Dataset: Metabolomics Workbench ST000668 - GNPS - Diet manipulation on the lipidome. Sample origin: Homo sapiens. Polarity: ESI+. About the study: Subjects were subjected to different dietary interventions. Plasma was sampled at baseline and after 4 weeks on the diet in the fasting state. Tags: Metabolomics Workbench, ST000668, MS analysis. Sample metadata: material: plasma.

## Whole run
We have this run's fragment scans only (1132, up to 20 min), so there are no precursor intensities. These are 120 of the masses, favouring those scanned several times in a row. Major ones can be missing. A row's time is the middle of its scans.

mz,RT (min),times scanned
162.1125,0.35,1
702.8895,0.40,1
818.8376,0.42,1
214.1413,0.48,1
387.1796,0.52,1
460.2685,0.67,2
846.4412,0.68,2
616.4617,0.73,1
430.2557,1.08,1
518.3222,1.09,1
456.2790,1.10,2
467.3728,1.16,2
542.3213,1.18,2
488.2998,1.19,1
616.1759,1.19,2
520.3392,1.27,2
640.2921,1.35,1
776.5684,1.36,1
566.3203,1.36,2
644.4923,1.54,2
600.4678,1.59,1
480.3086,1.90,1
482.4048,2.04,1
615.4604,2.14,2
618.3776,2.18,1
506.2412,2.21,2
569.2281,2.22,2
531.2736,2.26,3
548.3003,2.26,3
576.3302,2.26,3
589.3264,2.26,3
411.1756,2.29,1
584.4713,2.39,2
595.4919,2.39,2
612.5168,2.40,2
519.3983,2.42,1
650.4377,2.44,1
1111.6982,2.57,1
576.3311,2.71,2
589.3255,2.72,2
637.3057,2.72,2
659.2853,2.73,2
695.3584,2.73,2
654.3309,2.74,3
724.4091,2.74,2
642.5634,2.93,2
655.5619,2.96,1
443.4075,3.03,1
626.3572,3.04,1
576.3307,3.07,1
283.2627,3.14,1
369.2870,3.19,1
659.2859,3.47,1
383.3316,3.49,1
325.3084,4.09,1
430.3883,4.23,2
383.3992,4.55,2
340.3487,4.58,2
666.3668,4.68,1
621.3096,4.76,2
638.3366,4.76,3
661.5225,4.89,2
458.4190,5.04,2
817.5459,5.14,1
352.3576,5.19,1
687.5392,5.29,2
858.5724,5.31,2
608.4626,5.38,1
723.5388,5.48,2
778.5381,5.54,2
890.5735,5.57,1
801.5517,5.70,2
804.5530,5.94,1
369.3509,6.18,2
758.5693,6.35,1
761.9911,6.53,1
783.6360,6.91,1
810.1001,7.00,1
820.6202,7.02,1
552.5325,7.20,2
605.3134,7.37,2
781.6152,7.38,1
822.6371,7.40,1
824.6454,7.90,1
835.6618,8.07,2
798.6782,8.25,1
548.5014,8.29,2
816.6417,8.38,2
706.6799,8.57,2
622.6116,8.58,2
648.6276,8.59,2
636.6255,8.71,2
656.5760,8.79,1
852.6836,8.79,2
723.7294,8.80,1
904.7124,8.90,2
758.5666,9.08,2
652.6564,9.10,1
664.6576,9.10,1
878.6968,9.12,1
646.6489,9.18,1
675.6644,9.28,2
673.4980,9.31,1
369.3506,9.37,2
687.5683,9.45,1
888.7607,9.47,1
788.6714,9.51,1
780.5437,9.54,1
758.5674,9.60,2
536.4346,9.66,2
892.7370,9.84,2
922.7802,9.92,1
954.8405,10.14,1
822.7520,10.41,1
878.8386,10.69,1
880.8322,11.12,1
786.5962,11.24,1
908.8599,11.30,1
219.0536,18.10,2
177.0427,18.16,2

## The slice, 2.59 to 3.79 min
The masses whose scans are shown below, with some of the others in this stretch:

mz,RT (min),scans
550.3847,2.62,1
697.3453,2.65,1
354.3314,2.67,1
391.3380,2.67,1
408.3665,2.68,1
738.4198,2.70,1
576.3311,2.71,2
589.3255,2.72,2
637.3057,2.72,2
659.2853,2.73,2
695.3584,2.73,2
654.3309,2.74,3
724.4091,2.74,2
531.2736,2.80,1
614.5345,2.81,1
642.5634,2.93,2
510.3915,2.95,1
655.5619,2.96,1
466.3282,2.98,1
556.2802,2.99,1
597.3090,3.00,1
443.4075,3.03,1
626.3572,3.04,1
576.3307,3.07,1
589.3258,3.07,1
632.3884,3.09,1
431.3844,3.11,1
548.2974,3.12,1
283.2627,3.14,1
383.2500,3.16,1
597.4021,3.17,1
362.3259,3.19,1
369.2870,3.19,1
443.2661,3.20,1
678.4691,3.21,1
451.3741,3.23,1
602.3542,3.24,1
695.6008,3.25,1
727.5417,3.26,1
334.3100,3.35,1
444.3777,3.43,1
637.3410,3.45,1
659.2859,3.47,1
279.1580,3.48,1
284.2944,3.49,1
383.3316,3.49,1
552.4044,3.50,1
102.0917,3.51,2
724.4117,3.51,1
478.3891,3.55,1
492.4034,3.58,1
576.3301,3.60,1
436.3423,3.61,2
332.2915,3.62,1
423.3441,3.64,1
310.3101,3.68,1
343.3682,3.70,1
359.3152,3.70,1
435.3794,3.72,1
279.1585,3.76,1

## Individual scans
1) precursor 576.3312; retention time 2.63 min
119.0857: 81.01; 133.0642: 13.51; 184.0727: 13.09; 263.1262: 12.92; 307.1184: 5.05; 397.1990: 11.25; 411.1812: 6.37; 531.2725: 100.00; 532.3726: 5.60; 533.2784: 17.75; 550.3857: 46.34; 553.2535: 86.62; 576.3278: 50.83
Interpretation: Neutral losses: C2H7N to 531.2725. Small ions: 119.0857 C9H11+. Formula: undetermined. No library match.

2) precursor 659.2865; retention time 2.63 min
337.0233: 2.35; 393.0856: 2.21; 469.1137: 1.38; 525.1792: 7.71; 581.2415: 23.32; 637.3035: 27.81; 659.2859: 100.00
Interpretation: Tentative composition C33H50NaO8P2+. (p = 0.66).
Candidates for C33H50O8P2 [M+Na]+, with the chance of each:
CC(C)(C)c1ccc(OP2(=O)OCC3(CO2)COP(=O)(Oc2ccc(C(C)(C)C)cc2C(C)(C)C)OC3)c(C(C)(C)C)c1, p=0.48
not listed, p=0.52

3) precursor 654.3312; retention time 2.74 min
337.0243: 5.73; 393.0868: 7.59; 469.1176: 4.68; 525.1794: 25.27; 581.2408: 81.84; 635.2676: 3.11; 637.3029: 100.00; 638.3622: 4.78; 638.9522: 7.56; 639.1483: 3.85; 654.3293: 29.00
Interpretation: Tentatively CC(C)(C)c1ccc(OP2(=O)OCC3(CO2)COP(=O)(Oc2ccc(C(C)(C)C)cc2C(C)(C)C)OC3)c(C(C)(C)C)c1 (C33H50O8P2, [M+NH4]+). (p = 0.63).
Peaks:
393.0868 C15H23O8P2+
469.1176 C21H27O8P2+
525.1794 C25H35O8P2+
581.2408 C29H43O8P2+ (C4H11N lost)
637.3029 C33H51O8P2+ (NH3 lost)
654.3293 C33H54NO8P2+ (precursor)
Candidates for C33H50O8P2 [M+NH4]+, with the chance of each:
CC(C)(C)c1ccc(OP2(=O)OCC3(CO2)COP(=O)(Oc2ccc(C(C)(C)C)cc2C(C)(C)C)OC3)c(C(C)(C)C)c1, p=0.63
not listed, p=0.37

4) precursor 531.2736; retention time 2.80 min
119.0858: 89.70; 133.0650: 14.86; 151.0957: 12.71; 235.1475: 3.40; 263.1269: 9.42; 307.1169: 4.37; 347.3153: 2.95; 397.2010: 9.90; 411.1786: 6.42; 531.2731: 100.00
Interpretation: Tentative composition C33H39O6+. Another ion of the same compound would help confirm this. (p = 0.51).
Peaks:
119.0858 C9H11+
133.0650 C9H9O+
151.0957 C6H15O4+
263.1269 C15H19O4+
307.1169 C16H19O6+
397.2010 C24H29O5+
411.1786 C24H27O6+
531.2731 C33H39O6+ (precursor)

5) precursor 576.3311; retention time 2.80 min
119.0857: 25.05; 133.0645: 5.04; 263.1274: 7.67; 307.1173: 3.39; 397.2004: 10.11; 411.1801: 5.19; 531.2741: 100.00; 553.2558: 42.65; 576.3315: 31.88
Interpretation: Neutral losses: C2H7N to 531.2741. Small ions: 119.0857 C9H11+. Formula: undetermined. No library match.

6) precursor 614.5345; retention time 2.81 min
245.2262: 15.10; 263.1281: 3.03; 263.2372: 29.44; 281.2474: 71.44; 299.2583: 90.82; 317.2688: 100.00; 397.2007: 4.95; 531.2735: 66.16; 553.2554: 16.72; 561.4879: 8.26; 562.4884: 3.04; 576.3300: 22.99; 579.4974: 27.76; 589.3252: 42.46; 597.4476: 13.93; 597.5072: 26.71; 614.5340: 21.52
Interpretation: Tentative composition C36H72NO6+. (p = 0.70).
Peaks:
245.2262 C18H29+
263.2372 C18H31O+
281.2474 C18H33O2+
299.2583 C18H35O3+
317.2688 C18H37O4+
561.4879 C36H65O4+ (2 H2O + NH3 lost)
579.4974 C36H67O5+ (H2O + NH3 lost)
597.5072 C36H69O6+ (NH3 lost)
614.5340 C36H72NO6+ (precursor)

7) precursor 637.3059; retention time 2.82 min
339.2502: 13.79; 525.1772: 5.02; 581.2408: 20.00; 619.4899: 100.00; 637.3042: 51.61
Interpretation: Elutes with scan 3, and together they fit one molecule, C33H50O8P2, as [M+NH4]+ there and [M+H]+ here. So this ion is probably C33H51O8P2+.

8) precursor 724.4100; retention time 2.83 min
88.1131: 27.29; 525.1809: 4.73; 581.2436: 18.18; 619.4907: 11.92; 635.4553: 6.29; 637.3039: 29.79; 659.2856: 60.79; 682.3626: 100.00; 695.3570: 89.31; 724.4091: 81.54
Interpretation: Neutral losses: C3H6 to 682.3626. Small ions: 88.1131 C5H14N+. Formula: undetermined. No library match.

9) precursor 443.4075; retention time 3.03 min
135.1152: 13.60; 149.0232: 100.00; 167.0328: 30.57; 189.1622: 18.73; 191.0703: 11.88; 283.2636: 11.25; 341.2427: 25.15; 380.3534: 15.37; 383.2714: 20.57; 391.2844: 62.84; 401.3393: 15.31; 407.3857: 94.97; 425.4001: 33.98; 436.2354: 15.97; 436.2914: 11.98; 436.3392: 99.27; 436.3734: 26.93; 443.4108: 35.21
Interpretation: Tentative composition C27H55O4+.

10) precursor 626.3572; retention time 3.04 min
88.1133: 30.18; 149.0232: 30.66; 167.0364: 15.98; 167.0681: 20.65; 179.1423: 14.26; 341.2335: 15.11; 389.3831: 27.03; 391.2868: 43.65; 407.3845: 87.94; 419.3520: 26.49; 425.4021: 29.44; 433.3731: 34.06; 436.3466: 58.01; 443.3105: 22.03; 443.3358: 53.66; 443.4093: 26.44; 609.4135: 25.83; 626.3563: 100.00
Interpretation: Formula: undetermined. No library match.

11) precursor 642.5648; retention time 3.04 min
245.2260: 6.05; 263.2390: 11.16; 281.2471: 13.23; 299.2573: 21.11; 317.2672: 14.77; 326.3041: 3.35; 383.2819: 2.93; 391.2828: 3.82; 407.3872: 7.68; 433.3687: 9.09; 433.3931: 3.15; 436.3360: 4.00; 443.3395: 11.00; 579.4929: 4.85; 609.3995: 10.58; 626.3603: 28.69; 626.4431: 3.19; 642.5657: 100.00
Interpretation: Tentative composition C38H76NO6+.

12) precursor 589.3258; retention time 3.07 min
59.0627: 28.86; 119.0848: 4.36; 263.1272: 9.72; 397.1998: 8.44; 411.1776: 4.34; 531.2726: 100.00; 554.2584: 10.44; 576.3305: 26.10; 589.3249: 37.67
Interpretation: Tentative composition C35H45N2O6+. Another ion of the same compound would help confirm this. (p = 0.87).
Peaks:
119.0848 C9H11+
263.1272 C15H19O4+
397.1998 C24H29O5+
411.1776 C24H27O6+
531.2726 C33H39O6+ (C2H6N2 lost)
589.3249 C35H45N2O6+ (precursor)

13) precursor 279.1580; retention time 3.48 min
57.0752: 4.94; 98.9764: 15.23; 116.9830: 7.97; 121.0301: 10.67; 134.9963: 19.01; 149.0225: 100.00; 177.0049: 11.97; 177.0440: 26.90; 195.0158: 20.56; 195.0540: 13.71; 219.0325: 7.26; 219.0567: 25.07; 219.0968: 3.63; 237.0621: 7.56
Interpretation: Likely formula C16H22O4 ([M+H]+, ion C16H23O4+).

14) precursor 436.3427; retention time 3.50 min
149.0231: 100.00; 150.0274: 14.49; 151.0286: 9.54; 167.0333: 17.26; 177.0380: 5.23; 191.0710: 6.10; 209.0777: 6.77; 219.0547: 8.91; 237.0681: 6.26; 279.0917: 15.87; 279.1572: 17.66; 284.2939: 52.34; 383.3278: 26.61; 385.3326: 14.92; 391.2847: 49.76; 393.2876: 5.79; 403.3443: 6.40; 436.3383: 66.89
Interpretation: Tentative composition C26H46NO4+. (p = 0.53).
Peaks:
149.0231 C8H5O3+
167.0333 C8H7O4+
191.0710 C11H11O3+
279.1572 C16H23O4+
284.2939 C18H38NO+
391.2847 C24H39O4+ (C2H7N lost)
436.3383 C26H46NO4+ (precursor)

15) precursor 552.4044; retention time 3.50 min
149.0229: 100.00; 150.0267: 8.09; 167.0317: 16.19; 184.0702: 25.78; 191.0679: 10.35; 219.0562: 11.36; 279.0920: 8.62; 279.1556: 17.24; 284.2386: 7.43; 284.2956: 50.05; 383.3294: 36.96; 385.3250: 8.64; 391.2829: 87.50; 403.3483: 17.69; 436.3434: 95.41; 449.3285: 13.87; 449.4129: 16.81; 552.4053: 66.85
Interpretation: Tentative composition C28H59NO7P+. This scan alone may not settle the call. (p = 0.70).
Peaks:
149.0229 C8H5O3+
284.2386 C20H30N+
284.2956 C18H38NO+
383.3294 C27H43O+
436.3434 C26H46NO4+
449.4129 C26H58O3P+
552.4053 C28H59NO7P+ (precursor)

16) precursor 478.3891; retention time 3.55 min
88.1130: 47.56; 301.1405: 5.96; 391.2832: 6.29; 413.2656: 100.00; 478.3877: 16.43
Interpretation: Tentative composition C29H52NO4+. This scan alone may not settle the call. Some main peaks are unassigned, so the spectrum may be mixed.

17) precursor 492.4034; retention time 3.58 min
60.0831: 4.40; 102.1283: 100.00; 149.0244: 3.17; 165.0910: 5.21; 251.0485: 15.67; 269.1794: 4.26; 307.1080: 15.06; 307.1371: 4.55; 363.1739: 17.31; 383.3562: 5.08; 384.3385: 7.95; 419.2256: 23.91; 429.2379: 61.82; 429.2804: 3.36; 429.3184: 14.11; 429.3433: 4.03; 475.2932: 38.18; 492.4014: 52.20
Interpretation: The ion is C30H54NO4+. This scan alone may not settle the call.

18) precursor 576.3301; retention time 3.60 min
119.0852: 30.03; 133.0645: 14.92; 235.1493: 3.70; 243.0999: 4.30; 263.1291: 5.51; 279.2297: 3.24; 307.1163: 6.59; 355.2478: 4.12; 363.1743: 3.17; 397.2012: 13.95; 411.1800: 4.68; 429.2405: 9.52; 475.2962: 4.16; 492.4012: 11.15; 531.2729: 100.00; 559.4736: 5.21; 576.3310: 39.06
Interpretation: Neutral losses: C2H7N to 531.2729. Small ions: 119.0852 C9H11+. Formula: undetermined. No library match.

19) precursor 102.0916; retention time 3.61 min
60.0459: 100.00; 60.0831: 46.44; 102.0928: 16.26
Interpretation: Tentative composition C5H12NO+. Some main peaks are unassigned, so the spectrum may be mixed.

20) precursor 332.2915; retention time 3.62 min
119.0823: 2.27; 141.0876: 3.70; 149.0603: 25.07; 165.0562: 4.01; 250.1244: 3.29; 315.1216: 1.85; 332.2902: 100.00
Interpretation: The ion is C20H39NNaO+. Another ion of the same compound would help confirm this.

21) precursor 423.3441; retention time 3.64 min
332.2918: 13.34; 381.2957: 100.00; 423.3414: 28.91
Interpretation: Tentative composition C24H48NaO4+. (p = 0.55).
Peaks:
381.2957 C21H42NaO4+ (C3H6 lost)
423.3414 C24H48NaO4+ (precursor)

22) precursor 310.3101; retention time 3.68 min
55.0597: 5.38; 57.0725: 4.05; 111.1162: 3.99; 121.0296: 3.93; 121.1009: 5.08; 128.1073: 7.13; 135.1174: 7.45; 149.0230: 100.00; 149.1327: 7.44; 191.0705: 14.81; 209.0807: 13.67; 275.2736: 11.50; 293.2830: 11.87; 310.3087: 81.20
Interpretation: The ion is C20H40NO+. This scan alone may not settle the call. Some main peaks are unassigned, so the spectrum may be mixed.

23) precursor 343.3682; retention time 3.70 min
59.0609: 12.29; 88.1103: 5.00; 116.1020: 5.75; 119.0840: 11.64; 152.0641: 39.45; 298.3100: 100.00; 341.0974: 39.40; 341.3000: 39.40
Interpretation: Neutral losses: C2H7N to 298.3100. Small ions: 59.0609 C2H7N2+. Formula: undetermined. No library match.

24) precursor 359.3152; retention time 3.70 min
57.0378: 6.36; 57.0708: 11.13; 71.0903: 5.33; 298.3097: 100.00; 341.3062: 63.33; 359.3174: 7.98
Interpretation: Likely formula C21H42O4 ([M+H]+, ion C21H43O4+).

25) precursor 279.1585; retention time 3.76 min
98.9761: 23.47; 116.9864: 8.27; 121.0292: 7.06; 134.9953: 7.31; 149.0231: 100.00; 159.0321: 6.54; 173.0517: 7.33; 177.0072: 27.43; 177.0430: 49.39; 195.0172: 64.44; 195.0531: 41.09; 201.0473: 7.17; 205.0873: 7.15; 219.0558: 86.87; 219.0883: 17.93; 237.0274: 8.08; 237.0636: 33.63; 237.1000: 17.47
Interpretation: The ion is C16H23O4+. Possibly formed in the source. Some main peaks are unassigned, so the spectrum may be mixed.

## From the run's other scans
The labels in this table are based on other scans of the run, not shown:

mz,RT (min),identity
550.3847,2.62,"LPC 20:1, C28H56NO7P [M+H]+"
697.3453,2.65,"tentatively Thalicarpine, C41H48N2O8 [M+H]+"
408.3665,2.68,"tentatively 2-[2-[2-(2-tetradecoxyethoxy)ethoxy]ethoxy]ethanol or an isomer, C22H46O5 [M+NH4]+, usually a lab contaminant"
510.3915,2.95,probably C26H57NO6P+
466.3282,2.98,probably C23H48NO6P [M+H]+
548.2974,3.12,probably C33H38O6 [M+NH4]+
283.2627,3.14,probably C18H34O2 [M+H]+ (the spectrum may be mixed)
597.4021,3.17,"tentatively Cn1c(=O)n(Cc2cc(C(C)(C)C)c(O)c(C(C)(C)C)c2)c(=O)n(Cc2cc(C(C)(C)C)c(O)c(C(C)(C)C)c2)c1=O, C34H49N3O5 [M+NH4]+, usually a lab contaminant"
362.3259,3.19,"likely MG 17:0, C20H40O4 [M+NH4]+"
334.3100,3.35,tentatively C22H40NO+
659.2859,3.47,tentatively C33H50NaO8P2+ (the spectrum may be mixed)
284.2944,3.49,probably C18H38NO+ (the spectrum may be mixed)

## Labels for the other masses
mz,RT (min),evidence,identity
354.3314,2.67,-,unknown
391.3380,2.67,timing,"probably [M+H]+ of the molecule that gives 408.3665 (C22H46O5), usually a lab contaminant"
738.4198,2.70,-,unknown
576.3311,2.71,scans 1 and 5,unknown
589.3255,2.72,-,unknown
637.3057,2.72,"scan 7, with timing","probably [M+H]+ of the molecule that gives 654.3309 (C33H50O8P2), usually a lab contaminant"
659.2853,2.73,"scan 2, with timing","probably [M+Na]+ of the molecule that gives 654.3309 (C33H50O8P2), usually a lab contaminant"
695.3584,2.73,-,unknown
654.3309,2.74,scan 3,"tentatively CC(C)(C)c1ccc(OP2(=O)OCC3(CO2)COP(=O)(Oc2ccc(C(C)(C)C)cc2C(C)(C)C)OC3)c(C(C)(C)C)c1, C33H50O8P2 [M+NH4]+, usually a lab contaminant"
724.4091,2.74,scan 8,unknown
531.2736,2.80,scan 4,tentatively C33H39O6+
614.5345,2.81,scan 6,tentatively C36H72NO6+
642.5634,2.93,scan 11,tentatively C38H76NO6+
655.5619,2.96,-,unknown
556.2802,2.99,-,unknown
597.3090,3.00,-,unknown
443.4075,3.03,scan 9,tentatively C27H55O4+
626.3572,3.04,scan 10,unknown
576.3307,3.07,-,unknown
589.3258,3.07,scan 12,tentatively C35H45N2O6+
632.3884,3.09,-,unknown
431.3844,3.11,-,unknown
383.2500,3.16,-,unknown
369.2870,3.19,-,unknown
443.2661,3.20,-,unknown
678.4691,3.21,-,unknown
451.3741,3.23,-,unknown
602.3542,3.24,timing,"probably [M+Na]+ of the molecule that gives 597.4021 (C34H49N3O5), usually a lab contaminant"
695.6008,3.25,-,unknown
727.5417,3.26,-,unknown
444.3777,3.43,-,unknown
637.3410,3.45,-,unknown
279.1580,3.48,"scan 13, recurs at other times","probably C16H22O4 [M+H]+ (perhaps background, or a peak's tail)"
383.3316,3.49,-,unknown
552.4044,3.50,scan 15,tentatively C28H59NO7P+
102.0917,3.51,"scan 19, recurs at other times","tentatively C5H12NO+ (the spectrum may be mixed) (perhaps background, or a peak's tail)"
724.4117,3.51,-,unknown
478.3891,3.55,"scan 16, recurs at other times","tentatively C29H52NO4+ (the spectrum may be mixed) (perhaps background, or a peak's tail)"
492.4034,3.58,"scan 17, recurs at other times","probably C30H54NO4+ (perhaps background, or a peak's tail)"
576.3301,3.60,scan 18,unknown
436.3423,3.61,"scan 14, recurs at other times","tentatively C26H46NO4+ (perhaps background, or a peak's tail)"
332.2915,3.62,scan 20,probably C20H39NNaO+
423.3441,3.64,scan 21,tentatively C24H48NaO4+
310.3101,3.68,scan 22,probably C20H40NO+ (the spectrum may be mixed)
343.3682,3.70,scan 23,unknown
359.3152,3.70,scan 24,probably C21H42O4 [M+H]+
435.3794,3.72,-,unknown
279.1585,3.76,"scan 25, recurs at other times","probably C16H23O4+ (the spectrum may be mixed) (perhaps background, or a peak's tail)"

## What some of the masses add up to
- At 2.68 min, 2 masses probably come from one molecule, tentatively 2-[2-[2-(2-tetradecoxyethoxy)ethoxy]ethoxy]ethanol or an isomer (C22H46O5), usually a lab contaminant: 408.3665 [M+NH4]+ and 391.3380 [M+H]+.
- At 2.74 min, 3 masses probably come from one molecule, tentatively CC(C)(C)c1ccc(OP2(=O)OCC3(CO2)COP(=O)(Oc2ccc(C(C)(C)C)cc2C(C)(C)C)OC3)c(C(C)(C)C)c1 (C33H50O8P2), usually a lab contaminant: 654.3309 [M+NH4]+, 637.3057 [M+H]+ and 659.2853 [M+Na]+.
- At 3.17 min, 2 masses probably come from one molecule, tentatively Cn1c(=O)n(Cc2cc(C(C)(C)C)c(O)c(C(C)(C)C)c2)c(=O)n(Cc2cc(C(C)(C)C)c(O)c(C(C)(C)C)c2)c1=O (C34H49N3O5), usually a lab contaminant: 597.4021 [M+NH4]+ and 602.3542 [M+Na]+.